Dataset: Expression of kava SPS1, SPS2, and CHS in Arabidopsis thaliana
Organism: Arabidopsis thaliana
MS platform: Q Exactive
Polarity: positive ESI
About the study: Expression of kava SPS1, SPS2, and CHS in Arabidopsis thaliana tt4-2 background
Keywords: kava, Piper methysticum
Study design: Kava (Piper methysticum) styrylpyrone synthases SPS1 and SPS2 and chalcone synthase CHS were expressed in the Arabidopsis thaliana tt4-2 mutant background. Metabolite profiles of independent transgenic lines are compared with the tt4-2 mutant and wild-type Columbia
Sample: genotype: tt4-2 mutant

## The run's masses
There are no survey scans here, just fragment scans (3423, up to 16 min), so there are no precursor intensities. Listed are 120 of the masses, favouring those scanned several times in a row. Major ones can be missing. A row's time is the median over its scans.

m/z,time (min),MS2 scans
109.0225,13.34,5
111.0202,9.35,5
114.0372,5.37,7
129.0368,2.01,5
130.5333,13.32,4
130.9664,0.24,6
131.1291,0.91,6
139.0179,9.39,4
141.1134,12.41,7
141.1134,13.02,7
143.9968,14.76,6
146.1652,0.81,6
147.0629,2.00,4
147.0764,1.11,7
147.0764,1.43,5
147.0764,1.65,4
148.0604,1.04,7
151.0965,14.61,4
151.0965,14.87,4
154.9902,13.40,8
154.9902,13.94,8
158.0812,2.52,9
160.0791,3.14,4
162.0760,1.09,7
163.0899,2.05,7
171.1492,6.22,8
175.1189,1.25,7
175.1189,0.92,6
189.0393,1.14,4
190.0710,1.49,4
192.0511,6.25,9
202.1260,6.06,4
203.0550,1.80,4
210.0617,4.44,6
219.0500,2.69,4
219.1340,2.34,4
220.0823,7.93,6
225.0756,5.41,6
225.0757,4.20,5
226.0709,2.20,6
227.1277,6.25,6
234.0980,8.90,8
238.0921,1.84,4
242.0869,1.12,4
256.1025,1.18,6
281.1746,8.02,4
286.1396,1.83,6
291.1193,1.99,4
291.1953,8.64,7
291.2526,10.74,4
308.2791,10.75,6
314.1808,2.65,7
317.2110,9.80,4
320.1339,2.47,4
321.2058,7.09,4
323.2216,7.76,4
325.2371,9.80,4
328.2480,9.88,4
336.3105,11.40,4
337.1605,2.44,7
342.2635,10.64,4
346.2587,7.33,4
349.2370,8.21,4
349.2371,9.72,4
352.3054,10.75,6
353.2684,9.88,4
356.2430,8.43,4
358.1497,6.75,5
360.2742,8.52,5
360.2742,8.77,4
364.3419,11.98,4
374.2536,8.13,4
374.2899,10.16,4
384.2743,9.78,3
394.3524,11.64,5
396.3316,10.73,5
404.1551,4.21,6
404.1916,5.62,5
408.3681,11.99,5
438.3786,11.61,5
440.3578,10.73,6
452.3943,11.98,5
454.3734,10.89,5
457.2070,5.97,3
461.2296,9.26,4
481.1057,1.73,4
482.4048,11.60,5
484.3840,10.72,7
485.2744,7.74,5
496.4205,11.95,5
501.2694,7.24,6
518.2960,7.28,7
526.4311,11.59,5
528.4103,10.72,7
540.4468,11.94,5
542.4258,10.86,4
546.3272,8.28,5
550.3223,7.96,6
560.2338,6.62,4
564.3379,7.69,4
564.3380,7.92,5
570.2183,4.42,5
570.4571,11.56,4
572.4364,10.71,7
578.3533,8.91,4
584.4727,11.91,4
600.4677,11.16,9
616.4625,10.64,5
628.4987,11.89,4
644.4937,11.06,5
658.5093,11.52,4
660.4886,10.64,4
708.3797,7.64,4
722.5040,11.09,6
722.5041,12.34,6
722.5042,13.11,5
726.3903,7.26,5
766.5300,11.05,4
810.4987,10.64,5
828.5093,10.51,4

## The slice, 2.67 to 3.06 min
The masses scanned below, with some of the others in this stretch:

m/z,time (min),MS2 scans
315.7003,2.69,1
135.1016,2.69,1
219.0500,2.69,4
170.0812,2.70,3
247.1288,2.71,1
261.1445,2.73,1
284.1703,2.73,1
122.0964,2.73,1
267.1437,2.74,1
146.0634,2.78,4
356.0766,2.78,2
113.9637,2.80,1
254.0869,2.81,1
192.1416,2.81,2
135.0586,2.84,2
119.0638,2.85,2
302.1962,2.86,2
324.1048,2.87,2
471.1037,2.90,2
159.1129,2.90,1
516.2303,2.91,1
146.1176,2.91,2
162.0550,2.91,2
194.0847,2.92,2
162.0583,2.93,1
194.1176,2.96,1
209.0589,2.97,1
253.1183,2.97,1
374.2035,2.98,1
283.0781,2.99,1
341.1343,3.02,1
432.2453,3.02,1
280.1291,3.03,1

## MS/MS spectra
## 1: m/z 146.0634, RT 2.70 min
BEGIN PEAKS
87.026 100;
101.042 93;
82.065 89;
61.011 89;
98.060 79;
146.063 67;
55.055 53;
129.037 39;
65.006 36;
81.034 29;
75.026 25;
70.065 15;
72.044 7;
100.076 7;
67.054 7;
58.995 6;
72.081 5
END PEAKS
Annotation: The ion is C6H12NOS+. Class: Sulfoxides.
Peak assignments: m/z 55.055 C4H7+ | m/z 58.995 C2H3S+ | m/z 61.011 C2H5S+ | m/z 65.006 CH5OS+ | m/z 67.054 C5H7+ | m/z 70.065 C4H8N+ | m/z 72.044 C3H6NO+ | m/z 72.081 C4H10N+ | m/z 75.026 C3H7S+ | m/z 81.034 C5H5O+ | m/z 82.065 C5H8N+ | m/z 87.026 C4H7S+ | m/z 98.060 C5H8NO+ | m/z 100.076 C5H10NO+ | m/z 101.042 C5H9S+ | m/z 129.037 C6H9OS+ | m/z 146.063 C6H12NOS+ (precursor)

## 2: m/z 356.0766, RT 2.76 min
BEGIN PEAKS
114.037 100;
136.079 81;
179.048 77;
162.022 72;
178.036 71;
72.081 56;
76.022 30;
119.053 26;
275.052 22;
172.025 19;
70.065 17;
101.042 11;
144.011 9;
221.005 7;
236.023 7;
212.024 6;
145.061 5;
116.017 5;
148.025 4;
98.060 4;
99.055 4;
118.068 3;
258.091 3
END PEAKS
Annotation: Ion C11H22N3O4S3+, likely [M+H]+ of C11H21N3O4S3; structure open. Class: Carboxylic acids and derivatives.
Peak assignments: m/z 70.065 C4H8N+ | m/z 72.081 C4H10N+ | m/z 76.022 C2H6NS+ | m/z 101.042 C5H9S+ | m/z 114.037 C5H8NS+ | m/z 116.017 C4H6NOS+ | m/z 119.053 C5H11OS+ | m/z 136.079 C5H14NOS+ | m/z 144.011 C5H6NO2S+ | m/z 145.061 C5H9N2O3+ | m/z 148.025 C5H10NS2+ | m/z 162.022 C5H8NO3S+ | m/z 172.025 C7H10NS2+ | m/z 178.036 C6H12NOS2+ | m/z 179.048 C5H11N2O3S+ | m/z 212.024 C6H14NOS3+ | m/z 221.005 C6H9N2O3S2+ | m/z 236.023 C8H14NOS3+ | m/z 275.052 C10H15N2O3S2+
Chance of each structure for C11H21N3O4S3 [M+H]+: Sulforaphane-cysteine-glycine, C[S+]([O-])CCCCN=C(S)SCC(N)C(=O)NCC(=O)O (44%) | something else (56%)

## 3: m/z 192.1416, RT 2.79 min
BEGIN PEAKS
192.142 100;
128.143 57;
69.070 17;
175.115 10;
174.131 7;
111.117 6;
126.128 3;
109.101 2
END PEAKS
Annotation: Ion C9H22NOS+, likely [M+H]+ of C9H21NOS; structure open.
Peak assignments: m/z 69.070 C5H9+ | m/z 111.117 C8H15+ | m/z 126.128 C8H16N+ | m/z 128.143 C8H18N+ | m/z 174.131 C9H20NS+ | m/z 175.115 C9H19OS+ | m/z 192.142 C9H22NOS+ (precursor)
Chance of each structure for C9H21NOS [M+H]+: 8-aminooctyl-methyl-oxidosulfanium, C[S+]([O-])CCCCCCCCN (48%) | something else (52%)

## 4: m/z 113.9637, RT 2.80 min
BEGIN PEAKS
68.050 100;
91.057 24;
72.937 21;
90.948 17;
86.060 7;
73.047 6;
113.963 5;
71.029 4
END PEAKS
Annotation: Not annotated.

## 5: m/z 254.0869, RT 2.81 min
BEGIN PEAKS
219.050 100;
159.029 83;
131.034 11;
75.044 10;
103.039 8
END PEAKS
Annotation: Ion C8H16NO8+, likely [M+NH4]+ of C8H12O8; structure open.
Peak assignments: m/z 75.044 C3H7O2+ | m/z 103.039 C4H7O3+ | m/z 131.034 C5H7O4+ | m/z 159.029 C6H7O5+ | m/z 219.050 C8H11O7+
Chance of each structure for C8H12O8 [M+NH4]+: COC(=O)C(O)C(O)(C(=O)OC)C(=O)OC (in silico) (13%) | COC(=O)C(O)C(O)(CC(=O)O)C(=O)OC (9%) | something else (78%)

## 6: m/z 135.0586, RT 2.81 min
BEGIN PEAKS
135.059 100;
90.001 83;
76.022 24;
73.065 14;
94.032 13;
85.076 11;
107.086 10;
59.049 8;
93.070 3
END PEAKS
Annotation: Ion C4H11N2OS+, likely [M+H]+ of C4H10N2OS; structure open.
Peak assignments: m/z 59.049 C3H7O+ | m/z 73.065 C4H9O+ | m/z 76.022 C2H6NS+ | m/z 85.076 C4H9N2+ | m/z 90.001 C2H4NOS+ | m/z 94.032 C2H8NOS+ | m/z 135.059 C4H11N2OS+ (precursor)

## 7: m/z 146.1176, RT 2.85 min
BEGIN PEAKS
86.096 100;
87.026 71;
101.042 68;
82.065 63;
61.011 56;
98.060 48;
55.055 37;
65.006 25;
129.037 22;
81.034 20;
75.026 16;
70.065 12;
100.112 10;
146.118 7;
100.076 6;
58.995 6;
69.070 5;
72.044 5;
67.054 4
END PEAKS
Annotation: The ion is C7H16NO2+.

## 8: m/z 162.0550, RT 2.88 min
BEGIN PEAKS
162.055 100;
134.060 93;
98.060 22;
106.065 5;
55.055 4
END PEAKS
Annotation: The ion is C9H8NO2+.
Peak assignments: m/z 106.065 C7H8N+ | m/z 134.060 C8H8NO+ | m/z 162.055 C9H8NO2+ (precursor)

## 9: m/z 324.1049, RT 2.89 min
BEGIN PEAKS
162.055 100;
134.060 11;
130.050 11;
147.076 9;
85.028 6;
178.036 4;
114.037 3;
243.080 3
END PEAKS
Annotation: Tentative formulas, best first: C11H22N3O4S2+ 0.43. Low-mass fragments fit 147.076 C5H11N2O3+, 130.050 C5H8NO3+, 85.028 C4H5O2+.

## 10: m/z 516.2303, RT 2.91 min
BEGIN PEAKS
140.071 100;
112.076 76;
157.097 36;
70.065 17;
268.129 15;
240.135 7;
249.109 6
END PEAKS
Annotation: The ion is C21H34N5O10+. Class: Polypeptides.
Peak assignments: m/z 70.065 C4H8N+ | m/z 112.076 C6H10NO+ | m/z 140.071 C7H10NO2+ | m/z 157.097 C7H13N2O2+ | m/z 240.135 C11H18N3O3+ | m/z 249.109 C9H17N2O6+ | m/z 268.129 C12H18N3O4+

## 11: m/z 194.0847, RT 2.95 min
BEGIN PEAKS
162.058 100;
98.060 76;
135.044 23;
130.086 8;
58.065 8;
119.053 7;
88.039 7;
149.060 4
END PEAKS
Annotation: Ion C7H16NO3S+, likely [M+H]+ of C7H15NO3S; structure open.
Peak assignments: m/z 58.065 C3H8N+ | m/z 88.039 C3H6NO2+ | m/z 98.060 C5H8NO+ | m/z 119.053 C5H11OS+ | m/z 130.086 C6H12NO2+ | m/z 162.058 C6H12NO2S+
Chance of each structure for C7H15NO3S [M+H]+: COC(=O)NCCCC[S+](C)[O-] (in silico) (15%) | something else (85%)

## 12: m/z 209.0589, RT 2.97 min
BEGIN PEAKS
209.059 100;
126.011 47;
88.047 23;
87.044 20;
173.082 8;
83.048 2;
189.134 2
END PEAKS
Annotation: Neutral losses: HCl to 173.082. Low-mass fragments fit 173.082 C9H9N4+, 87.044 C4H7O2+.

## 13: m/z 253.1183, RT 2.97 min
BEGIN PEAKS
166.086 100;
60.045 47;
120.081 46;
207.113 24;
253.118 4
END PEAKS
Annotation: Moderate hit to Ser-phe, NC(CO)C(=O)NC(Cc1ccccc1)C(=O)O; C12H16N2O4 as [M+H]+. The formula is firmer than the structure. Compound class: Carboxylic acids and derivatives.
Peak assignments: m/z 60.045 C2H6NO+ | m/z 120.081 C8H10N+ | m/z 166.086 C9H12NO2+ | m/z 207.113 C11H15N2O2+ | m/z 253.118 C12H17N2O4+ (precursor)

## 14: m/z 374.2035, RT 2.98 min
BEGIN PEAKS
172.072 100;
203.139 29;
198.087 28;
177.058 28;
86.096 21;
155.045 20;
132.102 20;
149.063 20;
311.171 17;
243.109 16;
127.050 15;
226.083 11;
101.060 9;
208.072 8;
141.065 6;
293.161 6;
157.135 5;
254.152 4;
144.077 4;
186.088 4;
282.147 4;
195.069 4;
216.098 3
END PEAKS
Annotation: Ion C15H28N5O6+, likely [M+H]+ of C15H27N5O6; structure open. Class: Polypeptides.
Peak assignments: m/z 86.096 C5H12N+ | m/z 101.060 C5H9O2+ | m/z 127.050 C5H7N2O2+ | m/z 132.102 C6H14NO2+ | m/z 141.065 C6H9N2O2+ | m/z 144.077 C5H10N3O2+ | m/z 155.045 C6H7N2O3+ | m/z 172.072 C6H10N3O3+ | m/z 177.058 C13H7N+• | m/z 198.087 C8H12N3O3+ | m/z 203.139 C9H19N2O3+ | m/z 226.083 C9H12N3O4+ | m/z 243.109 C9H15N4O4+ | m/z 293.161 C14H21N4O3+ | m/z 311.171 C14H23N4O4+

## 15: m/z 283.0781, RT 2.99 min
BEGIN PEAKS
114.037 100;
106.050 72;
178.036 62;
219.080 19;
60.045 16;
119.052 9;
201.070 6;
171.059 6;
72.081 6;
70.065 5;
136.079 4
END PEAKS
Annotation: Tentative formulas, best first: C9H19N2O4S2+ 0.30. Low-mass fragments fit 106.050 C3H8NO3+, 72.081 C4H10N+, 60.045 C2H6NO+.

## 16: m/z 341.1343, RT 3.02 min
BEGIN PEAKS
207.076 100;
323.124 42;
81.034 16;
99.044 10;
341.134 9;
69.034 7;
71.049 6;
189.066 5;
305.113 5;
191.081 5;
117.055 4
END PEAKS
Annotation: Ion C15H21N2O7+, likely [M+H]+ of C15H20N2O7; structure open.
Peak assignments: m/z 69.034 C4H5O+ | m/z 71.049 C4H7O+ | m/z 81.034 C5H5O+ | m/z 99.044 C5H7O2+ | m/z 189.066 C10H9N2O2+ | m/z 191.081 C10H11N2O2+ | m/z 207.076 C10H11N2O3+ | m/z 305.113 C15H17N2O5+ | m/z 323.124 C15H19N2O6+ | m/z 341.134 C15H21N2O7+ (precursor)

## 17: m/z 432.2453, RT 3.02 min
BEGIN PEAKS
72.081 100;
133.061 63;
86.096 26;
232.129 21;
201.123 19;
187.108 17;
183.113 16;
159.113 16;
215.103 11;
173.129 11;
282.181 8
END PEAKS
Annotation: Ion C18H34N5O7+, likely [M+H]+ of C18H33N5O7; structure open.
Peak assignments: m/z 72.081 C4H10N+ | m/z 86.096 C5H12N+ | m/z 133.061 C4H9N2O3+ | m/z 159.113 C7H15N2O2+ | m/z 173.129 C8H17N2O2+ | m/z 183.113 C9H15N2O2+ | m/z 187.108 C8H15N2O3+ | m/z 201.123 C9H17N2O3+ | m/z 215.103 C9H15N2O4+ | m/z 232.129 C9H18N3O4+ | m/z 282.181 C14H24N3O3+

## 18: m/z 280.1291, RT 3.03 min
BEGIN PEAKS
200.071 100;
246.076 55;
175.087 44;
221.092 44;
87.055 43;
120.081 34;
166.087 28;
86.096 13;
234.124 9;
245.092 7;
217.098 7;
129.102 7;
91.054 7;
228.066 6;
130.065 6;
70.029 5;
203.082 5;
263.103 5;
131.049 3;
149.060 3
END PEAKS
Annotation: asparaginyl-phenylalanine, C13H17N3O4, [M+H]+, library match (level 2). SMILES NC(=O)CC(N)C(=O)NC(Cc1ccccc1)C(=O)O. Class: Organic acids and derivatives / Carboxylic acids and derivatives.
Peak assignments: m/z 86.096 C5H12N+ | m/z 87.055 C3H7N2O+ | m/z 91.054 C7H7+ benzyl/tropylium | m/z 120.081 C8H10N+ phenylalanine immonium | m/z 130.065 C9H8N+ | m/z 131.049 C9H7O+ | m/z 149.060 C9H9O2+ (piece *C(Cc1ccccc1)C(=O)O) | m/z 166.087 C9H12NO2+ (piece *NC(Cc1ccccc1)C(=O)O) | m/z 175.087 C10H11N2O+ | m/z 200.071 C12H10NO2+ | m/z 203.082 C11H11N2O2+ | m/z 217.098 C12H13N2O2+ | m/z 221.092 C11H13N2O3+ (piece *C(N)C(=O)NC(Cc1ccccc1)C(=O)O) | m/z 234.124 C12H16N3O2+ | m/z 245.092 C13H13N2O3+ | m/z 263.103 C13H15N2O4+

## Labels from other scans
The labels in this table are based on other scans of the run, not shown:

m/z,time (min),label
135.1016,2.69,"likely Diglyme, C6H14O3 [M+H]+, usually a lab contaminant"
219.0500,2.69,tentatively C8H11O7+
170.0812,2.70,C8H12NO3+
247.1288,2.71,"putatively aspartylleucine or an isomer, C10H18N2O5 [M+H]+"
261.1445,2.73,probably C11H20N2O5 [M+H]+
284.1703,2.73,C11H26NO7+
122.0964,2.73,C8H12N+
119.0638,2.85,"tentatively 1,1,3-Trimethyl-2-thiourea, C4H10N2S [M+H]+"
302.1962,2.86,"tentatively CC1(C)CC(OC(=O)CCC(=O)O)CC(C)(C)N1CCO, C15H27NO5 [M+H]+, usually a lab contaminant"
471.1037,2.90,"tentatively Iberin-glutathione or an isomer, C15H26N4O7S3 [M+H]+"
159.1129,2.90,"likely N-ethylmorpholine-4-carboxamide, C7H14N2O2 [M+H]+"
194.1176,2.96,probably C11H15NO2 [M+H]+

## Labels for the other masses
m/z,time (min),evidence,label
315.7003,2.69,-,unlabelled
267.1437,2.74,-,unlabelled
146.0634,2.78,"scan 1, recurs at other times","C6H12NOS+ (perhaps background, or a peak's tail)"
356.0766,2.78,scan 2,probably C11H21N3O4S3 [M+H]+
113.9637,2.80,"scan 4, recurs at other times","unlabelled (perhaps background, or a peak's tail)"
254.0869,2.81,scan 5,probably C8H12O8 [M+NH4]+
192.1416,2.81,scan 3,probably C9H21NOS [M+H]+
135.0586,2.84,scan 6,probably C4H10N2OS [M+H]+
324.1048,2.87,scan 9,unlabelled
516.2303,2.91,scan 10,C21H34N5O10+
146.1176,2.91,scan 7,probably C7H16NO2+
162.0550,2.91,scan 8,C9H8NO2+
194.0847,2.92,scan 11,probably C7H15NO3S [M+H]+
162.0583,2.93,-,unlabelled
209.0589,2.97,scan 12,unlabelled
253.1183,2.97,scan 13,"tentatively Ser-phe or an isomer, C12H16N2O4 [M+H]+"
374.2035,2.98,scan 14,probably C15H27N5O6 [M+H]+
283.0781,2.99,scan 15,unlabelled
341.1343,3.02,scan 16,probably C15H20N2O7 [M+H]+
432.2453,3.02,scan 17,probably C18H33N5O7 [M+H]+
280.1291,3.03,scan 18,"putatively asparaginyl-phenylalanine, C13H17N3O4 [M+H]+"